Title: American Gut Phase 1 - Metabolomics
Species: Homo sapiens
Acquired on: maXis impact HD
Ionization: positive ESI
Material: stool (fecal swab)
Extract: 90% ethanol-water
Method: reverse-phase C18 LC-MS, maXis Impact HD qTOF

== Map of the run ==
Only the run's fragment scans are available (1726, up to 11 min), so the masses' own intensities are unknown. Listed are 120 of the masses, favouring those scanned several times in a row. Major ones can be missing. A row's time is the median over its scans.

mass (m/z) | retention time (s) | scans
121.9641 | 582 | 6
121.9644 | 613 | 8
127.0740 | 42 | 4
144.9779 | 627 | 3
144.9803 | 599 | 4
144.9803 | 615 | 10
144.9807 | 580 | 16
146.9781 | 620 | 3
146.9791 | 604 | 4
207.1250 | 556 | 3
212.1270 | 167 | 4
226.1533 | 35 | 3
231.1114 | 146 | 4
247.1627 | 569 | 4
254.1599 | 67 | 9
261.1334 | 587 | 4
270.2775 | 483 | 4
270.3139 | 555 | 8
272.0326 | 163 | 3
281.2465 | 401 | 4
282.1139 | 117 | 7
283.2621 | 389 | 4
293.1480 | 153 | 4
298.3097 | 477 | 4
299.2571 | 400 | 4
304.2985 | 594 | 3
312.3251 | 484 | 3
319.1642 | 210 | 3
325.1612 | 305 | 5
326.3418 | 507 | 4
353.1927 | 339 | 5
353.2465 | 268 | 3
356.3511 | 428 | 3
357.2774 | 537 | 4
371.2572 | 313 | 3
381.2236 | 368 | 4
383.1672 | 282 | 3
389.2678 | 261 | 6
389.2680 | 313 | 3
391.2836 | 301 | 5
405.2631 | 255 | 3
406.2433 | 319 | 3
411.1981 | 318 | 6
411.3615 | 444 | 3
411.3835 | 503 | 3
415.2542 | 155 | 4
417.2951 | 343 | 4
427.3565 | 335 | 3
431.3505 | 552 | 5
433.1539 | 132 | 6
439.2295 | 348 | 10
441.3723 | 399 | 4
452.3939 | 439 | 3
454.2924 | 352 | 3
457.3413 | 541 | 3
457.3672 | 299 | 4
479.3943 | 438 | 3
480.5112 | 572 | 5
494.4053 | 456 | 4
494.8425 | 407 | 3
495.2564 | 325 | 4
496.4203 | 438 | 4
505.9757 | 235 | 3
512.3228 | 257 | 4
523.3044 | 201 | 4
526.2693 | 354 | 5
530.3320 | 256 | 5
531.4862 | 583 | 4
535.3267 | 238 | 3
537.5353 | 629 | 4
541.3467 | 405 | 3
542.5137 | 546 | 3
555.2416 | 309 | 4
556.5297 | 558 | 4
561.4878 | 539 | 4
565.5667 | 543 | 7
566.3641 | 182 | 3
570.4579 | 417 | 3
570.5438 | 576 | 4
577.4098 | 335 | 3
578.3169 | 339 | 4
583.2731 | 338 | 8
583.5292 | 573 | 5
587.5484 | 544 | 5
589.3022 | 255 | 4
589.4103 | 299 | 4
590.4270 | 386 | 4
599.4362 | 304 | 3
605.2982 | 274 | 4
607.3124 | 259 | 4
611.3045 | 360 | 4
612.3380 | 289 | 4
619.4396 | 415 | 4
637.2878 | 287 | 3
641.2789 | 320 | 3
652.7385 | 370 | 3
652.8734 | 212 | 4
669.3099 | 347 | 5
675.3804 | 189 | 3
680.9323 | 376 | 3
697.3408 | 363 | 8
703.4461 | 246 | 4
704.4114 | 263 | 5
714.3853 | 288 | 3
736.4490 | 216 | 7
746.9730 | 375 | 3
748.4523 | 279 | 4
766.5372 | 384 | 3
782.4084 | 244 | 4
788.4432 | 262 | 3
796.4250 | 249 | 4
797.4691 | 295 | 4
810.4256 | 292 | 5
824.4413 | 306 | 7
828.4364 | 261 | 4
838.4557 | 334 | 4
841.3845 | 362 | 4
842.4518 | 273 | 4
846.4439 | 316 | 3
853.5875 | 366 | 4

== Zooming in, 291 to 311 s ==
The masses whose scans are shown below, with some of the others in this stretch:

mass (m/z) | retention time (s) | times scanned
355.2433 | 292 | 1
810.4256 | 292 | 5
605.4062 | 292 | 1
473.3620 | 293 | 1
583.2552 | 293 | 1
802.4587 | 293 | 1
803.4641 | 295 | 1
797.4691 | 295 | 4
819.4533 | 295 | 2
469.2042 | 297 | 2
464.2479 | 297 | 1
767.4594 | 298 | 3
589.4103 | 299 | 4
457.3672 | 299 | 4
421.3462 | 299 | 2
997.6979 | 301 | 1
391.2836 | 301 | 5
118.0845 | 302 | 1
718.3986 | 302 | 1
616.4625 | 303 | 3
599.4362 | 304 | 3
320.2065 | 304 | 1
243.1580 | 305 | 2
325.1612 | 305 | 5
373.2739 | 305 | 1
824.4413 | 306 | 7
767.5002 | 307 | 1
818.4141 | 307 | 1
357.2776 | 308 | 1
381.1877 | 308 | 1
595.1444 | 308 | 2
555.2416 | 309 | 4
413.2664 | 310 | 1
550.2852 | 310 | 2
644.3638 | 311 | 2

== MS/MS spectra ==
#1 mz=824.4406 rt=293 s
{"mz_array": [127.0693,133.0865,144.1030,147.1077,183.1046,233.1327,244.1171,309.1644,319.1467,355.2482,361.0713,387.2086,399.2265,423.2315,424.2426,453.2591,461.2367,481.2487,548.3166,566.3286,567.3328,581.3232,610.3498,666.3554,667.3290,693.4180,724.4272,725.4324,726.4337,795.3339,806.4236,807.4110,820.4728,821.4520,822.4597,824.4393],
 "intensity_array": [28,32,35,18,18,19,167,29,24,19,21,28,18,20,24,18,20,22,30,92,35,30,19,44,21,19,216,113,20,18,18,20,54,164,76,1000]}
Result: Ion C40H67NNaO15+, likely [M+Na]+ of C40H67NO15; structure open. Likely class: Organooxygen compounds. Another ion of the same compound would help confirm this.
Peak formulas, by exact mass: 133.0865 C6H13O3+; 233.1327 C18H17+; 244.1171 C11H18NO5+; 309.1644 C24H21+; 355.2482 C20H35O5+; 423.2315 C30H31O2+; 548.3166 C28H47NNaO8+; 666.3554 C33H55NaO12+•; 725.4324 C35H65O15+ loss of C5H2NNa; 806.4236 C40H65NNaO14+ loss of H2O; 807.4110 C40H64NaO15+ loss of NH3; 824.4393 precursor

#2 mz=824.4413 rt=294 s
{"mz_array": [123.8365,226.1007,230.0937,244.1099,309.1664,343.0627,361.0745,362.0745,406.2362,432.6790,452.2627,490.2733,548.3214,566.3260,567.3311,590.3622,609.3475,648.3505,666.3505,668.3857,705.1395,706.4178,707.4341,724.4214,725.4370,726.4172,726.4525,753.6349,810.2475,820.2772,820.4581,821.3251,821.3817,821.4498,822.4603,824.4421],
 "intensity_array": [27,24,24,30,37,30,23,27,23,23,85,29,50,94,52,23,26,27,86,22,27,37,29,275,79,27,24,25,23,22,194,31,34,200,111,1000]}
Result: Ion C40H67NNaO15+, likely [M+Na]+ of C40H67NO15; structure open. Likely class: Organooxygen compounds. Another ion of the same compound would help confirm this.
Peak formulas, by exact mass: 309.1664 C15H26NaO5+; 343.0627 C12H16NaO10+; 666.3505 C34H52NO12+; 668.3857 C31H58NO14+; 706.4178 C38H60NO11+; 725.4370 C38H63NO12+•; 824.4421 precursor

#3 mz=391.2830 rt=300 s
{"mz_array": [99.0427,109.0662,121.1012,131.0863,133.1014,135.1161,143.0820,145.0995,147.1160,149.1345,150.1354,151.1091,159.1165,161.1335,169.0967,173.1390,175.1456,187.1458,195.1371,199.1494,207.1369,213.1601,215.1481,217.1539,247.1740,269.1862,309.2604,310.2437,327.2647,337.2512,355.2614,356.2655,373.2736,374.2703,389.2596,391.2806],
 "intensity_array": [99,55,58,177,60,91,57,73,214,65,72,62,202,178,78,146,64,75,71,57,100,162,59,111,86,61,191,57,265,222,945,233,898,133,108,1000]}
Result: Mass differences fit 2 H2O to 355.2614, 3 H2O to 337.2512, CH2O2 + H2O to 327.2647. Candidate ion formulas, none certain: C24H39O4+ 0.92. Under C24H39O4+: assigned product ions: 373.2736 C24H37O3+, 355.2614 C24H35O2+, 337.2512 C24H33O+, 207.1369 C13H19O2+, 195.1371 C12H19O2+, 159.1165 C12H15+, 147.1160 C11H15+, 135.1161 C10H15+, 133.1014 C10H13+, 131.0863 C10H11+, 121.1012 C9H13+. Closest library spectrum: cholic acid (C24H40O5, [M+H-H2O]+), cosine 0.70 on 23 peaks; too weak to name it.

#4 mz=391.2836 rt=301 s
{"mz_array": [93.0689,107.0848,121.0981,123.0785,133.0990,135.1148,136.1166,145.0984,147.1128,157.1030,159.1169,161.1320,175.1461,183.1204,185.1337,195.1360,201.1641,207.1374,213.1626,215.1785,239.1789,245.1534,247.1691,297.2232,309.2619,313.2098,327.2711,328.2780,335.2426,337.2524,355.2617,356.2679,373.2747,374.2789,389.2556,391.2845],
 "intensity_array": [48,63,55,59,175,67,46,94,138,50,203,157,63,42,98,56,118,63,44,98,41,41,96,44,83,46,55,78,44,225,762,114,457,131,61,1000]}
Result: Ion formula C24H39O4+; adduct and structure open. Likely class: Steroids and steroid derivatives. May be an in-source fragment.
Peak formulas, by exact mass: 93.0689 C7H9+; 107.0848 C8H11+; 159.1169 C12H15+; 161.1320 C12H17+; 201.1641 C15H21+; 207.1374 C13H19O2+; 213.1626 C16H21+; 215.1785 C16H23+; 245.1534 C16H21O2+; 247.1691 C16H23O2+; 337.2524 C24H33O+ loss of 3 H2O; 355.2617 C24H35O2+ loss of 2 H2O; 373.2747 C24H37O3+ loss of H2O; 391.2845 precursor

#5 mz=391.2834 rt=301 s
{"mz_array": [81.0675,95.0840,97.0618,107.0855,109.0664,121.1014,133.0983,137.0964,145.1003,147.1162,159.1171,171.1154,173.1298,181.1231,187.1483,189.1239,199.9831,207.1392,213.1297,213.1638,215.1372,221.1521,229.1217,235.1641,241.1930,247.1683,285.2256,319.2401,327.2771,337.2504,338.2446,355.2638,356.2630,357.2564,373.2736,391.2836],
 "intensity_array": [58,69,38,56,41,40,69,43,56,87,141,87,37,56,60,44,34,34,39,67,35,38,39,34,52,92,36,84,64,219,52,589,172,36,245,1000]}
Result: Ion formula C24H39O4+; adduct and structure open.
Peak formulas, by exact mass: 107.0855 C8H11+; 121.1014 C9H13+; 137.0964 C9H13O+; 145.1003 C11H13+; 147.1162 C11H15+; 159.1171 C12H15+; 187.1483 C14H19+; 213.1638 C16H21+; 221.1521 C14H21O2+; 247.1683 C16H23O2+; 319.2401 C24H31+; 337.2504 C24H33O+ loss of 3 H2O; 355.2638 C24H35O2+ loss of 2 H2O; 373.2736 C24H37O3+ loss of H2O; 391.2836 precursor

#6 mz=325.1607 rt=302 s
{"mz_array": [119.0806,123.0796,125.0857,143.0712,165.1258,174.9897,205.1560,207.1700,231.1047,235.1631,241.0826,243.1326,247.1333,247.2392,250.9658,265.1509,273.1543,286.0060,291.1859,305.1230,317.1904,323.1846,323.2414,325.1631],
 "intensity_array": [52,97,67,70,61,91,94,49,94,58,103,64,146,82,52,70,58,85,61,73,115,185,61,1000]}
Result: Tentative composition C15H26NaO6+. This scan alone may not settle the call.

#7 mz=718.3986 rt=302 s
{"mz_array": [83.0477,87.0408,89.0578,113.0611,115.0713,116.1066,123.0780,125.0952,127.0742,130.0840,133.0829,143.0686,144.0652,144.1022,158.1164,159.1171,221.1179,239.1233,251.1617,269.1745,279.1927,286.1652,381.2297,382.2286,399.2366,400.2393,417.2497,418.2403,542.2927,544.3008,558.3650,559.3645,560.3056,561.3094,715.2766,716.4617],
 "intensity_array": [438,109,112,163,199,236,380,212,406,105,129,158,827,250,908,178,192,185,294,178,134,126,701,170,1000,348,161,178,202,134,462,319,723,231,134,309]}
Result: Low-mass fragments fit 144.1022 C7H14NO2+, 144.0652 C6H10NO3+. No formula scored well. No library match.

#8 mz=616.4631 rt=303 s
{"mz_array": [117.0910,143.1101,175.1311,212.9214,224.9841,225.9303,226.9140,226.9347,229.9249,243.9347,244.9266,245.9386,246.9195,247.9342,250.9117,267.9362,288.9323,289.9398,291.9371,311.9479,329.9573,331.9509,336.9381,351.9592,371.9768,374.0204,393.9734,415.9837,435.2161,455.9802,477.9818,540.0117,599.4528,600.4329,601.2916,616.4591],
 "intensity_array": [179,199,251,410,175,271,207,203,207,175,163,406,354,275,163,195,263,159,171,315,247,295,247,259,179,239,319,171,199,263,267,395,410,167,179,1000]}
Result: Tentative composition C30H66NO11+. This scan alone may not settle the call. Some main peaks are unassigned, so the spectrum may be mixed.

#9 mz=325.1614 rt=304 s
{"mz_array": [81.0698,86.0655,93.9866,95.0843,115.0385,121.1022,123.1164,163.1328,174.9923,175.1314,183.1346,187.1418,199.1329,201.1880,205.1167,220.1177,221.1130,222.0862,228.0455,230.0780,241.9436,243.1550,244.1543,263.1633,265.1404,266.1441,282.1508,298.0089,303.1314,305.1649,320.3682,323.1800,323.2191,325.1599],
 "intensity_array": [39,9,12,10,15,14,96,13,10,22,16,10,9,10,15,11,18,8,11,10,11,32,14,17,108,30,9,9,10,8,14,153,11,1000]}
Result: Tentative composition C15H26NaO6+. This scan alone may not settle the call.
Peak formulas, by exact mass: 81.0698 C6H9+; 95.0843 C7H11+; 115.0385 C5H7O3+; 123.1164 C9H15+; 163.1328 C8H19O3+; 183.1346 C9H20NaO2+; 199.1329 C11H19O3+; 243.1550 C11H24NaO4+ loss of C4H2O2; 265.1404 C13H22NaO4+ loss of C2H4O2; 325.1599 precursor

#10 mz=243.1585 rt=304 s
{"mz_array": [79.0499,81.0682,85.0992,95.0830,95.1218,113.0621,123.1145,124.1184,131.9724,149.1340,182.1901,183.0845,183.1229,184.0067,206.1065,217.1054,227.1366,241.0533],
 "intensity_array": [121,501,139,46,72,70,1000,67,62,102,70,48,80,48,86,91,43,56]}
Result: Ion formula C13H23O4+; adduct and structure open. This scan alone may not settle the call. Some main peaks are unassigned, so the spectrum may be mixed.

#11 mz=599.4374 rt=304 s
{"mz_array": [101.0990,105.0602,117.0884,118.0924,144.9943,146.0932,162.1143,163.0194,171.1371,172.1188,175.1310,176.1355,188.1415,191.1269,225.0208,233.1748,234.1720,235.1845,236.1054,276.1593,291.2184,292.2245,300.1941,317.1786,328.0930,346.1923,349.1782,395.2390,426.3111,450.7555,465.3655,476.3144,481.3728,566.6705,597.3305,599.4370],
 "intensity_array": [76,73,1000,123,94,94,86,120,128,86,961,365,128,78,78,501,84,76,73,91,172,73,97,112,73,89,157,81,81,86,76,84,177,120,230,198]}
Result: Tentative composition C30H63O11+. Some main peaks are unassigned, so the spectrum may be mixed.

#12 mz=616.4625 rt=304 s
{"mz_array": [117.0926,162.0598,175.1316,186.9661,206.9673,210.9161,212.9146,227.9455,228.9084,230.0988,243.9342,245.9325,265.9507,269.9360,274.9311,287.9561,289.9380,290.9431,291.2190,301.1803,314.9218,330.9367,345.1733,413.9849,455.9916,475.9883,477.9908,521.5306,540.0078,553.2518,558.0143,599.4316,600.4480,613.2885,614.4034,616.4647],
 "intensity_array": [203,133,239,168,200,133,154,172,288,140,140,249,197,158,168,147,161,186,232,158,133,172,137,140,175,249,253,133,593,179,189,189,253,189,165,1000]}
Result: Tentative composition C30H66NO11+. This scan alone may not settle the call. Some main peaks are unassigned, so the spectrum may be mixed.

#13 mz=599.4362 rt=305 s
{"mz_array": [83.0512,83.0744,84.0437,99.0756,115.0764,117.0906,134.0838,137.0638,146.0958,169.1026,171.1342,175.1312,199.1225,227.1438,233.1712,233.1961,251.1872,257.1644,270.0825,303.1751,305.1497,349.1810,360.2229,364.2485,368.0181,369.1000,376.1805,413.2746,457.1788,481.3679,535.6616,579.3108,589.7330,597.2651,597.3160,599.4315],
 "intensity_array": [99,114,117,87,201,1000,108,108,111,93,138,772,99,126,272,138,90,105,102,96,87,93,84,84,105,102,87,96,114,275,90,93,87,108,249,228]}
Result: Ion C30H63O11+, likely [M+H]+ of C30H62O11; structure open.

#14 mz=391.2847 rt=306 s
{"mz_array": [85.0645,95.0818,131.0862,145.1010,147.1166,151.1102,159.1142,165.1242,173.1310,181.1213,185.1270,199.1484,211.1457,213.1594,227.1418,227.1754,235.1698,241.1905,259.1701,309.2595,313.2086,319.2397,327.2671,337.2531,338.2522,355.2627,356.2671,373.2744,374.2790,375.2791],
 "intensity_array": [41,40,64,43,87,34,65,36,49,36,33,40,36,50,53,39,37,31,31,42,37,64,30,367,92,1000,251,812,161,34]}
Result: Tentatively 12-Ketolithocholic acid, CC(CCC(=O)O)C1CCC2C3CCC4CC(O)CCC4(C)C3CC(=O)C12C (C24H38O4, [M+H]+). Likely class: Steroids and steroid derivatives.
Structure candidates for C24H38O4 [M+H]+, most likely first: 12-Ketolithocholic acid, CC(CCC(=O)O)C1CCC2C3CCC4CC(O)CCC4(C)C3CC(=O)C12C, p=57%; CC(CCC(=O)O)C1CCC2C3CCC4CCCCC4(C)C3C(=O)C(O)C12C, p=7%; 3beta-Hydroxy-11-oxo-5beta-cholan-24-oic Acid, CC(CCC(=O)O)C1CCC2C3CCC4CC(O)CCC4(C)C3C(=O)CC12C, p=4%; 3a,7k-chenodeoxy-cholic-acid, CC(CCC(=O)O)C1CCC2C3C(=O)CC4CC(O)CCC4(C)C3CCC12C, p=4%; 7beta-Hydroxy-12-oxo-5beta-cholan-24-oic Acid, CC(CCC(=O)O)C1CCC2C3C(O)CC4CCCCC4(C)C3CC(=O)C12C, p=4%; other, p=24%
Peak formulas, by exact mass: 85.0645 C5H9O+; 131.0862 C10H11+; 145.1010 C11H13+; 147.1166 C11H15+; 319.2397 C24H31+; 337.2531 C24H33O+ loss of 3 H2O; 355.2627 C24H35O2+ loss of 2 H2O; 373.2744 C24H37O3+ loss of H2O

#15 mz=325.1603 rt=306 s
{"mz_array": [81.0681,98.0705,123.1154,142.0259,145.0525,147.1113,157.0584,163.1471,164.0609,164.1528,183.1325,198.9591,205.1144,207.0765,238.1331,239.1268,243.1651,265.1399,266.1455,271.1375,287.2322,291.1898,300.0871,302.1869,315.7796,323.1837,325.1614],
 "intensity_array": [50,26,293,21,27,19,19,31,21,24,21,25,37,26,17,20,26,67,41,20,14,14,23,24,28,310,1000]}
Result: Tentative composition C15H26NaO6+. This scan alone may not settle the call.

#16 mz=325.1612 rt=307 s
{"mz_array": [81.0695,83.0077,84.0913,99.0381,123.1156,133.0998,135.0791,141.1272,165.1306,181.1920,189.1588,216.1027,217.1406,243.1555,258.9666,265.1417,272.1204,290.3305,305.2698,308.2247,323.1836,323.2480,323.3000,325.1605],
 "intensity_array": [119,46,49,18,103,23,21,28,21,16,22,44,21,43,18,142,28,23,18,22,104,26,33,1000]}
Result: Tentative composition C15H26NaO6+. This scan alone may not settle the call.

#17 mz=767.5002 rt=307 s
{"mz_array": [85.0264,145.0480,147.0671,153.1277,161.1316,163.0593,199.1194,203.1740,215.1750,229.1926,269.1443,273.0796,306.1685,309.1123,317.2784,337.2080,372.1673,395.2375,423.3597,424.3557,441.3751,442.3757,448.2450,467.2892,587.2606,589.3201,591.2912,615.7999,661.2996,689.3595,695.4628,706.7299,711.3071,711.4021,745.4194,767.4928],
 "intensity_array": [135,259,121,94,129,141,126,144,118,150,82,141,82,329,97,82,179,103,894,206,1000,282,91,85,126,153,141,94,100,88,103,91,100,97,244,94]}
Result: Low-mass fragments fit 161.1316 C12H17+, 153.1277 C10H17O+. No formula scored well. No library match.

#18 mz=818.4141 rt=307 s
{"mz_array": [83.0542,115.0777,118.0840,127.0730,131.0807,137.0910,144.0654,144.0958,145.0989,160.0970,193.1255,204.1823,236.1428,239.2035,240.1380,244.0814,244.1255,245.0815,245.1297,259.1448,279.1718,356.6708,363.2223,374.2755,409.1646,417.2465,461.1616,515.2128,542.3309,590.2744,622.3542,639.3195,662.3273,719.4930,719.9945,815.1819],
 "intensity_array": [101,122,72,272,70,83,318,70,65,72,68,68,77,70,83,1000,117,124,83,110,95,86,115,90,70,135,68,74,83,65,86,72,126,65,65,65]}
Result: Low-mass fragments fit 160.0970 C7H14NO3+, 144.0654 C6H10NO3+, 131.0807 C5H11N2O2+. No formula scored well. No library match.

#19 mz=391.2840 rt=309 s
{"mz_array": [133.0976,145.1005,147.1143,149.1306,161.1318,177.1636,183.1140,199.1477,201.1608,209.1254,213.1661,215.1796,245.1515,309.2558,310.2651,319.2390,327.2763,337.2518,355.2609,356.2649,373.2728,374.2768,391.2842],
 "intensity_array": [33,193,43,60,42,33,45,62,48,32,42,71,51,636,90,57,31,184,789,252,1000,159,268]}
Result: [M+H]+ of C24H38O4. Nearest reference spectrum 12-Ketolithocholic acid, CC(CCC(=O)O)C1CCC2C3CCC4CC(O)CCC4(C)C3CC(=O)C12C; the fit is partial, so an isomer is as likely.
Peak formulas, by exact mass: 145.1005 C11H13+; 161.1318 C12H17+; 199.1477 C15H19+; 215.1796 C16H23+; 309.2558 C23H33+; 337.2518 C24H33O+ loss of 3 H2O; 355.2609 C24H35O2+ loss of 2 H2O; 373.2728 C24H37O3+ loss of H2O; 391.2842 precursor

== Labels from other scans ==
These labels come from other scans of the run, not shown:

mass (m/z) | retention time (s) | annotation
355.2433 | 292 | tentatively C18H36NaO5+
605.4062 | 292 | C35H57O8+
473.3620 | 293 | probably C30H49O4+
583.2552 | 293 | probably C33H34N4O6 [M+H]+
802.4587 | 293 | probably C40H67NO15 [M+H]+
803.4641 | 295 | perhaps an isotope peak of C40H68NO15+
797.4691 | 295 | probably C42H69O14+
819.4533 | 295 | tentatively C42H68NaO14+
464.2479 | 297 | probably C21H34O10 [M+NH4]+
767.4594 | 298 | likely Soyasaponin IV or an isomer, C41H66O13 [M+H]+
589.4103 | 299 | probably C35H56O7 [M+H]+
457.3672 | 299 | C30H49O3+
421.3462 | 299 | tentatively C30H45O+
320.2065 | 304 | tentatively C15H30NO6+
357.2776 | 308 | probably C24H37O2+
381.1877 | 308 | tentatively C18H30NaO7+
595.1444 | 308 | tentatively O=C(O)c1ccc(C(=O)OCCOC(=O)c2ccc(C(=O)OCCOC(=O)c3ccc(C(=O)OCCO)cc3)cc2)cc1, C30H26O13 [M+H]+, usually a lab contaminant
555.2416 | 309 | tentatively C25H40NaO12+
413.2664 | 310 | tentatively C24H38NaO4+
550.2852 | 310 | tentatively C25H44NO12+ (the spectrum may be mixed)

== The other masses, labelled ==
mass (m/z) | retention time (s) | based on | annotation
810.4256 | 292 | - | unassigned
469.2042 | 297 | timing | probably [M+Na]+ of the molecule that gives 464.2479 (C21H34O10)
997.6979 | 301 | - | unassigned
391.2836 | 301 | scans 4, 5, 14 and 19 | tentatively 12-Ketolithocholic acid, C24H38O4 [M+H]+
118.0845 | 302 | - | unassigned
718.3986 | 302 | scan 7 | unassigned
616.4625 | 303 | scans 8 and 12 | tentatively C30H66NO11+ (the spectrum may be mixed)
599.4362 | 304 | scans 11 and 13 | probably C30H62O11 [M+H]+
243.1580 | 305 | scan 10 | probably C13H23O4+ (the spectrum may be mixed)
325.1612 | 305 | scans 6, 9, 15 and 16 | tentatively C15H26NaO6+
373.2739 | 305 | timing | probably [M+H-H2O]+ of the molecule that gives 391.2836 (tentatively 12-Ketolithocholic acid)
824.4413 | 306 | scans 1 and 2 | probably C40H67NO15 [M+Na]+
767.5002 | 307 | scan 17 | unassigned
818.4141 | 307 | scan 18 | unassigned
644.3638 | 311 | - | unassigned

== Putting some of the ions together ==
- At 297 s, 2 masses probably come from one molecule, C21H34O10: 464.2479 [M+NH4]+ and 469.2042 [M+Na]+.
- At 301 s, 2 masses probably come from one molecule, tentatively 12-Ketolithocholic acid (C24H38O4): 391.2836 [M+H]+ and 373.2739 [M+H-H2O]+.